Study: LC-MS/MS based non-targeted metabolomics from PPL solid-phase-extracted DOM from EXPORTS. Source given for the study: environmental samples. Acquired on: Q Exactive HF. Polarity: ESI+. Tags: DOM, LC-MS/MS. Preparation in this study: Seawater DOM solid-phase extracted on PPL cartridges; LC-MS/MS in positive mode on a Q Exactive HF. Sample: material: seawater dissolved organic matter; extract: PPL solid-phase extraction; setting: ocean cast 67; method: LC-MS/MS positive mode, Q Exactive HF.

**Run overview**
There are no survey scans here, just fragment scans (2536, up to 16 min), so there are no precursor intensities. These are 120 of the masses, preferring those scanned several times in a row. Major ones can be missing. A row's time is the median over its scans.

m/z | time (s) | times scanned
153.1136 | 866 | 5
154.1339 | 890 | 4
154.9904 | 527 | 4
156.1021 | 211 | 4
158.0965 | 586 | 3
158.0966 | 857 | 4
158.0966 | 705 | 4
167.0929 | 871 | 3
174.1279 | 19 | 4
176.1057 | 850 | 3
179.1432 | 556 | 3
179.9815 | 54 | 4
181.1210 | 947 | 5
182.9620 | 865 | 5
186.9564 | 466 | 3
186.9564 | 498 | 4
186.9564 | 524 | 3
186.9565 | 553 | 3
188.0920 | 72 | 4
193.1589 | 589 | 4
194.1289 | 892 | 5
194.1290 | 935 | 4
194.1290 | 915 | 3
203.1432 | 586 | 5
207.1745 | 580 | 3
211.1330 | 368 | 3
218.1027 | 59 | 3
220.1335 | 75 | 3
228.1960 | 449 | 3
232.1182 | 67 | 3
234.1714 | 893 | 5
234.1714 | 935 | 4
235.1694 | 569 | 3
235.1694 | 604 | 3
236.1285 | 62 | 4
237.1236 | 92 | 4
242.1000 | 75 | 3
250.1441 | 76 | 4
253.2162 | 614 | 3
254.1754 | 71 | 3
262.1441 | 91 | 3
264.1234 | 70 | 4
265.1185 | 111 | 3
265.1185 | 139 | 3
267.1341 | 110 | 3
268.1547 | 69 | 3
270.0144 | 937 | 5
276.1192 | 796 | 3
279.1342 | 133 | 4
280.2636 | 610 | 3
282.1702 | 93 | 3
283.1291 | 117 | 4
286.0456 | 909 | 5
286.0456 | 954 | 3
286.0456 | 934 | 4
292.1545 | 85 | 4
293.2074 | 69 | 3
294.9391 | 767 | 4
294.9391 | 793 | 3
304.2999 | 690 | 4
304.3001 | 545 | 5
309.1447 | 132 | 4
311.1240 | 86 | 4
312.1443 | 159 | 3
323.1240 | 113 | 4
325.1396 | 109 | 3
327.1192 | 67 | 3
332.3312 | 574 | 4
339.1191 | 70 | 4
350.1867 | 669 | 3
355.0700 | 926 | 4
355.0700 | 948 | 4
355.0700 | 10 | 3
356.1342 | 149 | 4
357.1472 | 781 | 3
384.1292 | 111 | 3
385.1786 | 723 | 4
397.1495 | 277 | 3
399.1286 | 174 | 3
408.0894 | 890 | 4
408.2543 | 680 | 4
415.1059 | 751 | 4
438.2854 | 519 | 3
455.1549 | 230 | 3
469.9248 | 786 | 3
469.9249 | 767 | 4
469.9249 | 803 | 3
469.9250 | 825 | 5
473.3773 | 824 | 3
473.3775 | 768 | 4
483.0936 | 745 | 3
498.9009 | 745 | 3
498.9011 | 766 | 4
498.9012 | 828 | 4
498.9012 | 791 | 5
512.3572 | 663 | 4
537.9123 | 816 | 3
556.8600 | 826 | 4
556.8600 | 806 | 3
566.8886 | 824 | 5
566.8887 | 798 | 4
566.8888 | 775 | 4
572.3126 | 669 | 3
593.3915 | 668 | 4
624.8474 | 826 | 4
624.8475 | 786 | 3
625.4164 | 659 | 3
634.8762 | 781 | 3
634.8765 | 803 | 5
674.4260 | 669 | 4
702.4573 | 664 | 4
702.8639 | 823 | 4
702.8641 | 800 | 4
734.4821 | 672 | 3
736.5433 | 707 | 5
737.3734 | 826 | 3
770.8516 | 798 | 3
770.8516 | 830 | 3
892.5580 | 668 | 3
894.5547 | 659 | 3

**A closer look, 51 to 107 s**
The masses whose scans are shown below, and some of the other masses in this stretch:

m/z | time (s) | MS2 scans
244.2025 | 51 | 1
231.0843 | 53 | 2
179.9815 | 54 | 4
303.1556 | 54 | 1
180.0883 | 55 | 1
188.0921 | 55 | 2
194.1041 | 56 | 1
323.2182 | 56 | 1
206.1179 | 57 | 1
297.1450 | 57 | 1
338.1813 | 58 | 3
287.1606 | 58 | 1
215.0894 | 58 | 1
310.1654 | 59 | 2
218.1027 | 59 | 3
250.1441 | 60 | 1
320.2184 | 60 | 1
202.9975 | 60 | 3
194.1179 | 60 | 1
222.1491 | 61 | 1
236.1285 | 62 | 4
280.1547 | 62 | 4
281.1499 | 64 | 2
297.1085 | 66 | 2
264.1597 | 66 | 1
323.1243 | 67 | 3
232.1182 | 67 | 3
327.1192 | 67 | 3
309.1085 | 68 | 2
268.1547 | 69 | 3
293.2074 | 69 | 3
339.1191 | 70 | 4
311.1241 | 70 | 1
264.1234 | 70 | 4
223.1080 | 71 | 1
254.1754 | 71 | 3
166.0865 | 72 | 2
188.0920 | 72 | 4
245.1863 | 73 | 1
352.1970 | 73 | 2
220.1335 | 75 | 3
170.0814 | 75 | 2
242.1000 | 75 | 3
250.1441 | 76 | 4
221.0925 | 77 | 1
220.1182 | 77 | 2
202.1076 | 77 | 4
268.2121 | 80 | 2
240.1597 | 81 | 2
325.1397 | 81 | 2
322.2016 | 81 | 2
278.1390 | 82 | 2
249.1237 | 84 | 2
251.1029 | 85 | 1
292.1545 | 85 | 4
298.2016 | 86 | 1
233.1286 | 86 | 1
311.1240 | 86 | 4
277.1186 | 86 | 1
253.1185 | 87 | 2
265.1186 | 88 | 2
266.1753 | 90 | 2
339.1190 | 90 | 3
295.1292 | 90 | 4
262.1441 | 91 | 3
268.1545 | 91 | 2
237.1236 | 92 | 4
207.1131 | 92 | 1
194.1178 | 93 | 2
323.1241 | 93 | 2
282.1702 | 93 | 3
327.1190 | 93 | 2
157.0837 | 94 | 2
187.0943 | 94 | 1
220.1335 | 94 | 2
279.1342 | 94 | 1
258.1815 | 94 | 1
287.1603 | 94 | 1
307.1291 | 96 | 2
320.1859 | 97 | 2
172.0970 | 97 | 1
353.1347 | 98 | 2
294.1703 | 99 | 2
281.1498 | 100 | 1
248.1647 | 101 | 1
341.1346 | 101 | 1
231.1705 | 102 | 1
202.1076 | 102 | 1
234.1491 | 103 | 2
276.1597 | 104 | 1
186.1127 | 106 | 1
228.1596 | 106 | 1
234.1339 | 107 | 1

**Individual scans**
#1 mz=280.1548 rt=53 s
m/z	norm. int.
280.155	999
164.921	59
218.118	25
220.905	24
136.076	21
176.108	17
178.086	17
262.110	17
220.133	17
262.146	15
The ion is C15H22NO4+. (p = 0.95).
Fragment ions: 280.155 = precursor; 262.146 = C15H20NO3+ (H2O lost); 220.133 = C13H18NO2+ (C2H4O2 lost); 218.118 = C13H16NO2+ (C2H6O2 lost); 178.086 = C10H12NO2+; 176.108 = C11H14NO+; 136.076 = C8H10NO+

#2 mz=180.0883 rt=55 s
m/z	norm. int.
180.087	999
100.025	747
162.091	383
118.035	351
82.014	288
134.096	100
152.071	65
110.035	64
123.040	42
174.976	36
Best ion formula, uncertain: C7H10N5O+. This spectrum alone may not be enough to confirm it. (p = 0.72).
Fragment ions: 180.087 = precursor; 110.035 = C4H4N3O+ (C3H6N2 lost)
Structure candidates for C7H9N5O [M+H]+, most likely first: CN(C)c1nc2nc[nH]c2c(=O)[nH]1 (0.26); something else (0.74)

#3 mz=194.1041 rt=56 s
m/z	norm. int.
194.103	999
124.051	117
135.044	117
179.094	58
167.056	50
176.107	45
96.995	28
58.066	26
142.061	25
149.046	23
Best ion formula, uncertain: C8H12N5O+. This spectrum alone may not be enough to confirm it.

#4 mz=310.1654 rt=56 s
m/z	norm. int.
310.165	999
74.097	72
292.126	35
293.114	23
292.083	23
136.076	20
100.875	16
Best ion formula, uncertain: C16H24NO5+. A better scan would help confirm this.

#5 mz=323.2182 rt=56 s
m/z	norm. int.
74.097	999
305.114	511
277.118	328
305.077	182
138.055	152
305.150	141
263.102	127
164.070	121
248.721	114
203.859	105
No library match. No confident formula. Small ions: 74.097 C4H12N+.

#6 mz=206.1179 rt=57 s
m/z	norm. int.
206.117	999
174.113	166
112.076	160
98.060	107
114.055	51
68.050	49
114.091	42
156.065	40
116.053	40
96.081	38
Best ion formula, uncertain: C12H16NO2+. (p = 0.59).
Fragment ions: 206.117 = precursor; 114.091 = C6H12NO+ (C6H4O lost); 114.055 = C5H8NO2+ (C7H8 lost); 112.076 = C6H10NO+ (C6H6O lost); 98.060 = C5H8NO+; 96.081 = C6H10N+; 68.050 = C4H6N+

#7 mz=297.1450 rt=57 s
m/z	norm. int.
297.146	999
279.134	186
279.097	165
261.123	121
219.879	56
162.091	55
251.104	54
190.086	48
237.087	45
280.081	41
Likely formula C14H20N2O5 ([M+H]+, ion C14H21N2O5+). A better scan would help confirm this. (p = 0.74).
Fragment ions: 297.146 = precursor; 279.134 = C14H19N2O4+ (H2O lost); 251.104 = C12H15N2O4+ (C2H6O lost); 237.087 = C11H13N2O4+ (C3H8O lost); 190.086 = C11H12NO2+; 162.091 = C10H12NO+

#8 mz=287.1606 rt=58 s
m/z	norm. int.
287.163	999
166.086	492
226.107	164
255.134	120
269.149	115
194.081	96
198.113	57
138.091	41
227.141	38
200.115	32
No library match. No confident formula. Small ions: 138.091 C8H12NO+.

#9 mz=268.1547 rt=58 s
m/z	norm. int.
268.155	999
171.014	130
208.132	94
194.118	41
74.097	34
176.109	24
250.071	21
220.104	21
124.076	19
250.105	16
Best ion formula, uncertain: C14H22NO4+. A better scan would help confirm this.

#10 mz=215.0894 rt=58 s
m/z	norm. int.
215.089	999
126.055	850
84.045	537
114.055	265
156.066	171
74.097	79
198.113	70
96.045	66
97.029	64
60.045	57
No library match. No confident formula. Small ions: 156.066 C7H10NO3+, 96.045 C5H6NO+, 84.045 C4H6NO+, 60.045 C2H6NO+.

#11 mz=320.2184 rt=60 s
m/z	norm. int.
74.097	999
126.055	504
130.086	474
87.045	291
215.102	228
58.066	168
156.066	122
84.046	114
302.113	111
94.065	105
Best ion formula, uncertain: C14H30N3O5+. Another ion of the same compound would help confirm this. (p = 0.57).
Fragment ions: 156.066 = C7H10NO3+; 130.086 = C6H12NO2+; 126.055 = C6H8NO2+; 94.065 = C6H8N+; 87.045 = C4H7O2+; 84.046 = C4H6NO+; 74.097 = C4H12N+; 58.066 = C3H8N+

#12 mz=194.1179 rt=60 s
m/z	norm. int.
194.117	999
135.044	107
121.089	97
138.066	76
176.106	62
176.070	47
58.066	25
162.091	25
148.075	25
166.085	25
Likely formula C11H15NO2 ([M+H]+, ion C11H16NO2+).

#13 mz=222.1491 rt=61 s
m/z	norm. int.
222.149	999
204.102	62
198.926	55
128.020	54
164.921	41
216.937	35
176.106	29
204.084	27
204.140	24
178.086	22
Best ion formula, uncertain: C13H20NO2+. Another ion of the same compound would help confirm this.

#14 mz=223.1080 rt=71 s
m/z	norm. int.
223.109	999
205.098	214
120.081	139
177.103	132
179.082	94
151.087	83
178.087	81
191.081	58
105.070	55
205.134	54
The ion is C11H15N2O3+. (p = 1.00).
Fragment ions: 223.109 = precursor; 205.098 = C11H13N2O2+ (H2O lost); 191.081 = C10H11N2O2+ (CH4O lost); 179.082 = C9H11N2O2+ (C2H4O lost); 178.087 = C10H12NO2+ (CH3NO lost); 177.103 = C10H13N2O+ (CH2O2 lost); 151.087 = C8H11N2O+ (C3H4O2 lost); 120.081 = C8H10N+; 105.070 = C8H9+

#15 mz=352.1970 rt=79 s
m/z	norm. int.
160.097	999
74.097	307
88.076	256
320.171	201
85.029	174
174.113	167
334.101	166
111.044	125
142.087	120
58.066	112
Likely formula C15H29NO8 ([M+H]+, ion C15H30NO8+). (p = 0.93). Class: Organooxygen compounds.
Fragment ions: 320.171 = C14H26NO7+ (CH4O lost); 174.113 = C8H16NO3+; 160.097 = C7H14NO3+; 142.087 = C7H12NO2+; 111.044 = C6H7O2+; 88.076 = C4H10NO+; 85.029 = C4H5O2+; 74.097 = C4H12N+; 58.066 = C3H8N+

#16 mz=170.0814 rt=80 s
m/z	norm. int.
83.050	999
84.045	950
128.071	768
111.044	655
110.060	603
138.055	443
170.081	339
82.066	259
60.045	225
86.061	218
The ion is C8H12NO3+. (p = 1.00).
Fragment ions: 170.081 = precursor; 138.055 = C7H8NO2+ (CH4O lost); 128.071 = C6H10NO2+ (C2H2O lost); 111.044 = C6H7O2+ (C2H5NO lost); 110.060 = C6H8NO+ (C2H4O2 lost); 86.061 = C4H8NO+ (C4H4O2 lost); 84.045 = C4H6NO+ (C4H6O2 lost); 83.050 = C5H7O+ (C3H5NO2 lost); 82.066 = C5H8N+ (C3H4O3 lost); 60.045 = C2H6NO+

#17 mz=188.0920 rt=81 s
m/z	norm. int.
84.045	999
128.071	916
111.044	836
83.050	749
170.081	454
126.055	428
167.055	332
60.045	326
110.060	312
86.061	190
The ion is C8H14NO4+. (p = 1.00). Class: Organooxygen compounds.
Fragment ions: 170.081 = C8H12NO3+ (H2O lost); 128.071 = C6H10NO2+ (C2H4O2 lost); 126.055 = C6H8NO2+ (C2H6O2 lost); 111.044 = C6H7O2+ (C2H7NO2 lost); 110.060 = C6H8NO+ (C2H6O3 lost); 86.061 = C4H8NO+; 84.045 = C4H6NO+; 83.050 = C5H7O+; 60.045 = C2H6NO+

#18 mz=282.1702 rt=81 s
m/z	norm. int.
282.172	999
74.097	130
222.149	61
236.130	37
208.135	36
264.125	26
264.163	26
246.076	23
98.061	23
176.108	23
Likely formula C15H23NO4 ([M+H]+, ion C15H24NO4+). (p = 0.91). Class: Benzene and substituted derivatives.
Fragment ions: 282.172 = precursor; 222.149 = C13H20NO2+ (C2H4O2 lost); 208.135 = C12H18NO2+ (C3H6O2 lost); 176.108 = C11H14NO+; 98.061 = C5H8NO+; 74.097 = C4H12N+
Structure candidates for C15H23NO4 [M+H]+, most likely first: ethyl 4-[bis(2-hydroxypropyl)amino]benzoate, CCOC(=O)c1ccc(N(CC(C)O)CC(C)O)cc1 (0.49); 11-azaartemisinin, CC1CCC2C(C)C(O)=NC3OC4(C)CCC1C32OO4 (0.06); CCOc1ccc(OCC)c(C(O)C(C)NC(C)=O)c1 (in silico) (0.03); something else (0.42)

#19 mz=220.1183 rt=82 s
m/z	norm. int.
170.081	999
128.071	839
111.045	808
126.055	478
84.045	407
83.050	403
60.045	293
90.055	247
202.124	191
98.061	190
Likely formula C9H17NO5 ([M+H]+, ion C9H18NO5+). (p = 0.97). Class: Organooxygen compounds.
Fragment ions: 170.081 = C8H12NO3+; 128.071 = C6H10NO2+ (C3H8O3 lost); 126.055 = C6H8NO2+; 111.045 = C6H7O2+; 98.061 = C5H8NO+; 90.055 = C3H8NO2+; 84.045 = C4H6NO+; 83.050 = C5H7O+; 60.045 = C2H6NO+

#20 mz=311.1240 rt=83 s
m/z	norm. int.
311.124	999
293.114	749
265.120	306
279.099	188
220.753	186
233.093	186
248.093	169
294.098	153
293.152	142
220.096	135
Likely formula C14H18N2O6 ([M+H]+, ion C14H19N2O6+). (p = 0.84).
Fragment ions: 311.124 = precursor; 294.098 = C14H16NO6+ (NH3 lost); 293.114 = C14H17N2O5+ (H2O lost); 279.099 = C13H15N2O5+ (CH4O lost); 265.120 = C13H17N2O4+ (CH2O2 lost); 248.093 = C13H14NO4+ (CH5NO2 lost); 233.093 = C12H13N2O3+ (C2H6O3 lost)
Structure candidates for C14H18N2O6 [M+H]+, most likely first: NC(=O)CCC(NC(Cc1ccc(O)cc1)C(=O)O)C(=O)O (0.45); O=C(O)CCCCN=CC=C1C=C(C(=O)O)NC(C(=O)O)C1 (0.07); Glutamyltyrosine, NC(CCC(=O)NC(Cc1ccc(O)cc1)C(=O)O)C(=O)O (0.06); Valine-betaxanthin, CC(C)C(N=CC=C1C=C(C(=O)O)NC(C(=O)O)C1)C(=O)O (0.06); NC(Cc1ccc(O)cc1C(=O)C(N)CCC(=O)O)C(=O)O (0.05); something else (0.31)

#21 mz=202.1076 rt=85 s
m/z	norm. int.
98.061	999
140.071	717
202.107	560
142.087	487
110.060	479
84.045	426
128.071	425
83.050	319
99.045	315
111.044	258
The ion is C9H16NO4+. (p = 1.00).
Fragment ions: 202.107 = precursor; 142.087 = C7H12NO2+ (C2H4O2 lost); 140.071 = C7H10NO2+ (C2H6O2 lost); 128.071 = C6H10NO2+ (C3H6O2 lost); 111.044 = C6H7O2+ (C3H9NO2 lost); 110.060 = C6H8NO+ (C3H8O3 lost); 99.045 = C5H7O2+; 98.061 = C5H8NO+; 84.045 = C4H6NO+; 83.050 = C5H7O+

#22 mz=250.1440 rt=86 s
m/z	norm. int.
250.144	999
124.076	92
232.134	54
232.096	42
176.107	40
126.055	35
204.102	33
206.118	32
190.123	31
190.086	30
The ion is C14H20NO3+. (p = 0.98).
Fragment ions: 250.144 = precursor; 232.134 = C14H18NO2+ (H2O lost); 206.118 = C12H16NO2+ (C2H4O lost); 204.102 = C12H14NO2+ (C2H6O lost); 190.123 = C12H16NO+ (C2H4O2 lost); 190.086 = C11H12NO2+ (C3H8O lost); 176.107 = C11H14NO+ (C3H6O2 lost); 126.055 = C6H8NO2+; 124.076 = C7H10NO+

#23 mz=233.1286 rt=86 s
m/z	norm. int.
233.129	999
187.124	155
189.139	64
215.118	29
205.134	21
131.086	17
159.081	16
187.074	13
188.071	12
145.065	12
The ion is C13H17N2O2+. (p = 1.00).
Fragment ions: 233.129 = precursor; 205.134 = C12H17N2O+ (CO lost); 189.139 = C12H17N2+ (CO2 lost); 188.071 = C11H10NO2+ (C2H7N lost); 187.124 = C12H15N2+ (CH2O2 lost); 159.081 = C11H11O+ (C2H6N2O lost); 145.065 = C10H9O+ (C3H8N2O lost); 131.086 = C10H11+

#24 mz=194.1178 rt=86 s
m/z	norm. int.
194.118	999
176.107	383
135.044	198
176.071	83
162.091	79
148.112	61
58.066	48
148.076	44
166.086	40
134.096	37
The ion is C11H16NO2+. (p = 1.00).
Fragment ions: 194.118 = precursor; 176.107 = C11H14NO+ (H2O lost); 166.086 = C9H12NO2+ (C2H4 lost); 162.091 = C10H12NO+ (CH4O lost); 148.112 = C10H14N+ (CH2O2 lost); 148.076 = C9H10NO+ (C2H6O lost); 135.044 = C8H7O2+ (C3H9N lost); 134.096 = C9H12N+ (C2H4O2 lost); 58.066 = C3H8N+

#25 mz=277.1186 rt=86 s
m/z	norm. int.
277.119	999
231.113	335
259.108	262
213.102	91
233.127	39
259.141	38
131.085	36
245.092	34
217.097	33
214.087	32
The ion is C14H17N2O4+. (p = 1.00).
Fragment ions: 277.119 = precursor; 259.108 = C14H15N2O3+ (H2O lost); 231.113 = C13H15N2O2+ (CH2O2 lost); 214.087 = C13H12NO2+ (CH5NO2 lost); 213.102 = C13H13N2O+ (CH2O2 + H2O lost); 131.085 = C10H11+

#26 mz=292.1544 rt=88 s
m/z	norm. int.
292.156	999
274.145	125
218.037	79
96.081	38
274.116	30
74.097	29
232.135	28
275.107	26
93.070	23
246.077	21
The ion is C16H22NO4+. (p = 0.96).
Fragment ions: 292.156 = precursor; 274.145 = C16H20NO3+ (H2O lost); 232.135 = C14H18NO2+ (C2H4O2 lost); 96.081 = C6H10N+; 93.070 = C7H9+; 74.097 = C4H12N+

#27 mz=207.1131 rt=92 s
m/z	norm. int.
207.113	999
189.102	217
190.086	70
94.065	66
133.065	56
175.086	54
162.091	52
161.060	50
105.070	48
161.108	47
The ion is C11H15N2O2+. (p = 0.98).
Fragment ions: 207.113 = precursor; 189.102 = C11H13N2O+ (H2O lost); 175.086 = C10H11N2O+ (CH4O lost); 162.091 = C10H12NO+ (CH3NO lost); 161.108 = C10H13N2+ (CH2O2 lost); 161.060 = C10H9O2+ (CH6N2 lost); 133.065 = C9H9O+ (C2H6N2O lost); 105.070 = C8H9+; 94.065 = C6H8N+

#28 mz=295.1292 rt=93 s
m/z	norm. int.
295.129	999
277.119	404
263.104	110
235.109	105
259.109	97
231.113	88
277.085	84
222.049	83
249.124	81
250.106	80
The ion is C14H19N2O5+. (p = 0.98).
Fragment ions: 295.129 = precursor; 277.119 = C14H17N2O4+ (H2O lost); 263.104 = C13H15N2O4+ (CH4O lost); 259.109 = C14H15N2O3+ (2 H2O lost); 249.124 = C13H17N2O3+ (CH2O2 lost); 235.109 = C12H15N2O3+ (C2H4O2 lost); 231.113 = C13H15N2O2+ (CH2O2 + H2O lost)

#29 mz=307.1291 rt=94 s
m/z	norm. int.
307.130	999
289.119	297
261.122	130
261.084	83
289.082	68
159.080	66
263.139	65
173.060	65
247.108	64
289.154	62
The ion is C15H19N2O5+. (p = 1.00).
Fragment ions: 307.130 = precursor; 289.119 = C15H17N2O4+ (H2O lost); 247.108 = C13H15N2O3+ (C2H4O2 lost); 173.060 = C11H9O2+; 159.080 = C11H11O+

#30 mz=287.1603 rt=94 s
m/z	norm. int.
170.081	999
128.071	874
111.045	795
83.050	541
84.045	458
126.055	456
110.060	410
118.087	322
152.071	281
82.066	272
The ion is C13H23N2O5+. (p = 0.98).
Fragment ions: 170.081 = C8H12NO3+; 152.071 = C8H10NO2+; 128.071 = C6H10NO2+; 126.055 = C6H8NO2+; 118.087 = C5H12NO2+; 111.045 = C6H7O2+; 110.060 = C6H8NO+; 84.045 = C4H6NO+; 83.050 = C5H7O+; 82.066 = C5H8N+

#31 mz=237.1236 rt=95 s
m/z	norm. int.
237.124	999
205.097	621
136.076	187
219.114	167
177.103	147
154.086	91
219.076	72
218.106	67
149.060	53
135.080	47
The ion is C12H17N2O3+. (p = 0.96).
Fragment ions: 237.124 = precursor; 219.114 = C12H15N2O2+ (H2O lost); 218.106 = C12H14N2O2+•; 205.097 = C11H13N2O2+ (CH4O lost); 177.103 = C10H13N2O+ (C2H4O2 lost); 154.086 = C8H12NO2+ (C4H5NO lost); 149.060 = C9H9O2+ (C3H8N2O lost); 136.076 = C8H10NO+; 135.080 = C9H11O+

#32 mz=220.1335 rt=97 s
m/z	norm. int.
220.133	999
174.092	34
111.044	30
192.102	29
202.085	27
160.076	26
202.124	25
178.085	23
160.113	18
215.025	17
The ion is C13H18NO2+. (p = 0.97).
Fragment ions: 220.133 = precursor; 202.124 = C13H16NO+ (H2O lost); 192.102 = C11H14NO2+ (C2H4 lost); 174.092 = C11H12NO+ (C2H6O lost); 160.113 = C11H14N+ (C2H4O2 lost); 160.076 = C10H10NO+ (C3H8O lost); 111.044 = C6H7O2+

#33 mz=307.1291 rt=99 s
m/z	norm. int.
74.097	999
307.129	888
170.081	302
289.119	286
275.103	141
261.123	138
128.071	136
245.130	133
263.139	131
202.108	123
Best ion formula, uncertain: C15H19N2O5+. (p = 0.80).
Fragment ions: 307.129 = precursor; 289.119 = C15H17N2O4+ (H2O lost); 275.103 = C14H15N2O4+ (CH4O lost); 263.139 = C14H19N2O3+ (CO2 lost); 261.123 = C14H17N2O3+ (CH2O2 lost); 245.130 = C14H17N2O2+ (CH2O3 lost); 202.108 = C9H16NO4+; 170.081 = C8H12NO3+; 128.071 = C6H10NO2+; 74.097 = C4H12N+

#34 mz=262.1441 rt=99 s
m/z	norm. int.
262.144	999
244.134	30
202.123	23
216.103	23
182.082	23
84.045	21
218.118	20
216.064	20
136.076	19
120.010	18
Likely formula C15H19NO3 ([M+H]+, ion C15H20NO3+). (p = 0.72).
Fragment ions: 262.144 = precursor; 244.134 = C15H18NO2+ (H2O lost); 218.118 = C13H16NO2+ (C2H4O lost); 216.103 = C13H14NO2+ (C2H6O lost); 202.123 = C13H16NO+ (C2H4O2 lost); 182.082 = C9H12NO3+ (C6H8 lost); 136.076 = C8H10NO+; 84.045 = C4H6NO+

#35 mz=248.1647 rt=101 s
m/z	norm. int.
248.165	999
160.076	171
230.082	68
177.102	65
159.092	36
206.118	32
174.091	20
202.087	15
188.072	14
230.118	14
The ion is C15H22NO2+. (p = 0.96).
Fragment ions: 248.165 = precursor; 206.118 = C12H16NO2+ (C3H6 lost); 174.091 = C11H12NO+ (C4H10O lost); 160.076 = C10H10NO+ (C5H12O lost)
Structure candidates for C15H21NO2 [M+H]+, most likely first: Ketobemidone, CCC(=O)C1(c2cccc(O)c2)CCN(C)CC1 (0.18); Naxagolide, CCCN1CCOC2c3cc(O)ccc3CCC21 (0.03); something else (0.79)

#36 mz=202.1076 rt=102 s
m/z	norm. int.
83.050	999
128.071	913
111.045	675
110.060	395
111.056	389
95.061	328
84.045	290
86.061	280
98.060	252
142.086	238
The ion is C9H16NO4+. (p = 1.00).
Fragment ions: 142.086 = C7H12NO2+ (C2H4O2 lost); 128.071 = C6H10NO2+ (C3H6O2 lost); 111.045 = C6H7O2+ (C3H9NO2 lost); 110.060 = C6H8NO+ (C3H8O3 lost); 98.060 = C5H8NO+; 86.061 = C4H8NO+; 84.045 = C4H6NO+; 83.050 = C5H7O+

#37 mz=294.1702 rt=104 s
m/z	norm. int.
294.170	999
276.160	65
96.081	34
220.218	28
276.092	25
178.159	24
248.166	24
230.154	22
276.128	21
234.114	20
The ion is C16H24NO4+. (p = 0.98).
Fragment ions: 294.170 = precursor; 276.160 = C16H22NO3+ (H2O lost); 248.166 = C15H22NO2+ (CH2O2 lost); 234.114 = C13H16NO3+ (C3H8O lost); 230.154 = C15H20NO+ (CH2O2 + H2O lost); 178.159 = C12H20N+; 96.081 = C6H10N+

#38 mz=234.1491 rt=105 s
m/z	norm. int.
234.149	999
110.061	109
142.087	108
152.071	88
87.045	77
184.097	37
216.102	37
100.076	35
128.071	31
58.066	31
The ion is C14H20NO2+. (p = 0.94).
Fragment ions: 234.149 = precursor; 152.071 = C8H10NO2+ (C6H10 lost); 142.087 = C7H12NO2+ (C7H8 lost); 128.071 = C6H10NO2+; 110.061 = C6H8NO+; 100.076 = C5H10NO+; 87.045 = C4H7O2+; 58.066 = C3H8N+

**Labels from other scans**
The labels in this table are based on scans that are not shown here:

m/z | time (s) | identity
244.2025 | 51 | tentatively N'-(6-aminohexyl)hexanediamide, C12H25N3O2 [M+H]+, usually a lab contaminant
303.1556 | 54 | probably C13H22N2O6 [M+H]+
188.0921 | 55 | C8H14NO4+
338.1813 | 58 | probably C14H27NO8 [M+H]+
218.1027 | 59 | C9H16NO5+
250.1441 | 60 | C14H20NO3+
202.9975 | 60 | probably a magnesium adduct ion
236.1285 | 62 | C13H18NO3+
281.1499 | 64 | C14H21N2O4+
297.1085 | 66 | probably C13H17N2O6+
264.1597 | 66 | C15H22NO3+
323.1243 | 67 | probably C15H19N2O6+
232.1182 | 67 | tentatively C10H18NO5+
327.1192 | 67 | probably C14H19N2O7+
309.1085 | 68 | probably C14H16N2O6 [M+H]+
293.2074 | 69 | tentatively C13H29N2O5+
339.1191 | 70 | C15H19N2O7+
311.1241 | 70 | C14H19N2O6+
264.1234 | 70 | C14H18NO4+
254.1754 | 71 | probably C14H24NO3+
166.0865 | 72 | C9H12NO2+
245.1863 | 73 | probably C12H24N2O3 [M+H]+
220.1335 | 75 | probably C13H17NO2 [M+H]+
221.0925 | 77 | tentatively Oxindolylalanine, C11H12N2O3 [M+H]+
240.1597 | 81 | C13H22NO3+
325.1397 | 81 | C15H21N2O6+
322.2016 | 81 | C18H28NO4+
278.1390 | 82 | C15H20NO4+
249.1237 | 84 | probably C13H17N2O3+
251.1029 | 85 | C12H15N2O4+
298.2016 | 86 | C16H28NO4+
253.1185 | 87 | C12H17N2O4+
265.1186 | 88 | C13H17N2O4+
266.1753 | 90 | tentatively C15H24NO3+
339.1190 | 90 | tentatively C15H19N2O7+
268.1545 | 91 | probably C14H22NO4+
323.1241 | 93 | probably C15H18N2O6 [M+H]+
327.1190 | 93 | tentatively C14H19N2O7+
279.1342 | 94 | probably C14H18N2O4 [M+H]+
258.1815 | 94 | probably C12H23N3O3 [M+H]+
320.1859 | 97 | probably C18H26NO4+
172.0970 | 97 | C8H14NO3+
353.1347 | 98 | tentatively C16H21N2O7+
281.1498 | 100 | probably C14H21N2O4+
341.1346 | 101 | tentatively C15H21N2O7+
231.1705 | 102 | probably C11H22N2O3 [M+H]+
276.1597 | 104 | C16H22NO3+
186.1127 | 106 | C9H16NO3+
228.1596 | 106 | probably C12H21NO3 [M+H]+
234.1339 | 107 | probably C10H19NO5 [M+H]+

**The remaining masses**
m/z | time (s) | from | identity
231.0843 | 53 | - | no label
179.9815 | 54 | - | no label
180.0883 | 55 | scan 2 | tentatively C7H10N5O+
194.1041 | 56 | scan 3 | tentatively C8H12N5O+
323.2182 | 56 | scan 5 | no label
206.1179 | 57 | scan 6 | tentatively C12H16NO2+
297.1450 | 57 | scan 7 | probably C14H20N2O5 [M+H]+
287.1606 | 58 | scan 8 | no label
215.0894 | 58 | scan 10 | no label
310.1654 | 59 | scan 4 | tentatively C16H24NO5+
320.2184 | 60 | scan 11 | tentatively C14H30N3O5+
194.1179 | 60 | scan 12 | probably C11H15NO2 [M+H]+
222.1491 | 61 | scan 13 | tentatively C13H20NO2+
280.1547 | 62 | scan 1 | C15H22NO4+
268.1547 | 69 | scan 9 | tentatively C14H22NO4+
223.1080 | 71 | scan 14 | C11H15N2O3+
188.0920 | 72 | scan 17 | C8H14NO4+
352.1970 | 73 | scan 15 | probably C15H29NO8 [M+H]+
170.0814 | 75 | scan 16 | C8H12NO3+
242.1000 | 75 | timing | probably [M+Na]+ of the molecule that gives 220.1182 (C9H17NO5)
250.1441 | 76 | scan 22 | C14H20NO3+
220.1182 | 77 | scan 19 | probably C9H17NO5 [M+H]+
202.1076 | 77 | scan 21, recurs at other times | C9H16NO4+ (perhaps background, or a peak's tail)
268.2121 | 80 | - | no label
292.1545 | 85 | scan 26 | C16H22NO4+
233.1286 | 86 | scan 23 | C13H17N2O2+
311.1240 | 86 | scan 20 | probably C14H18N2O6 [M+H]+
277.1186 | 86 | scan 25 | C14H17N2O4+
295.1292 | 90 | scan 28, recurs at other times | C14H19N2O5+ (perhaps background, or a peak's tail)
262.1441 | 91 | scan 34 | probably C15H19NO3 [M+H]+
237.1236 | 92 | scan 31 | C12H17N2O3+
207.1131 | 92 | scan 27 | C11H15N2O2+
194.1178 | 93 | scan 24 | C11H16NO2+
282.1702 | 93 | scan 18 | probably C15H23NO4 [M+H]+
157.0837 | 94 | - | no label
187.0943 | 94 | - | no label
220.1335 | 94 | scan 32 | C13H18NO2+
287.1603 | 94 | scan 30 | C13H23N2O5+
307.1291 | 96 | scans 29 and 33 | C15H19N2O5+
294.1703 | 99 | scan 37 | C16H24NO4+
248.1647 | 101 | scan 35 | C15H22NO2+
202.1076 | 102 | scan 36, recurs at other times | C9H16NO4+ (perhaps background, or a peak's tail)
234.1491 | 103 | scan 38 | C14H20NO2+

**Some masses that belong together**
- At 77 s, 2 masses probably come from one molecule, C9H17NO5: 220.1182 [M+H]+ and 242.1000 [M+Na]+.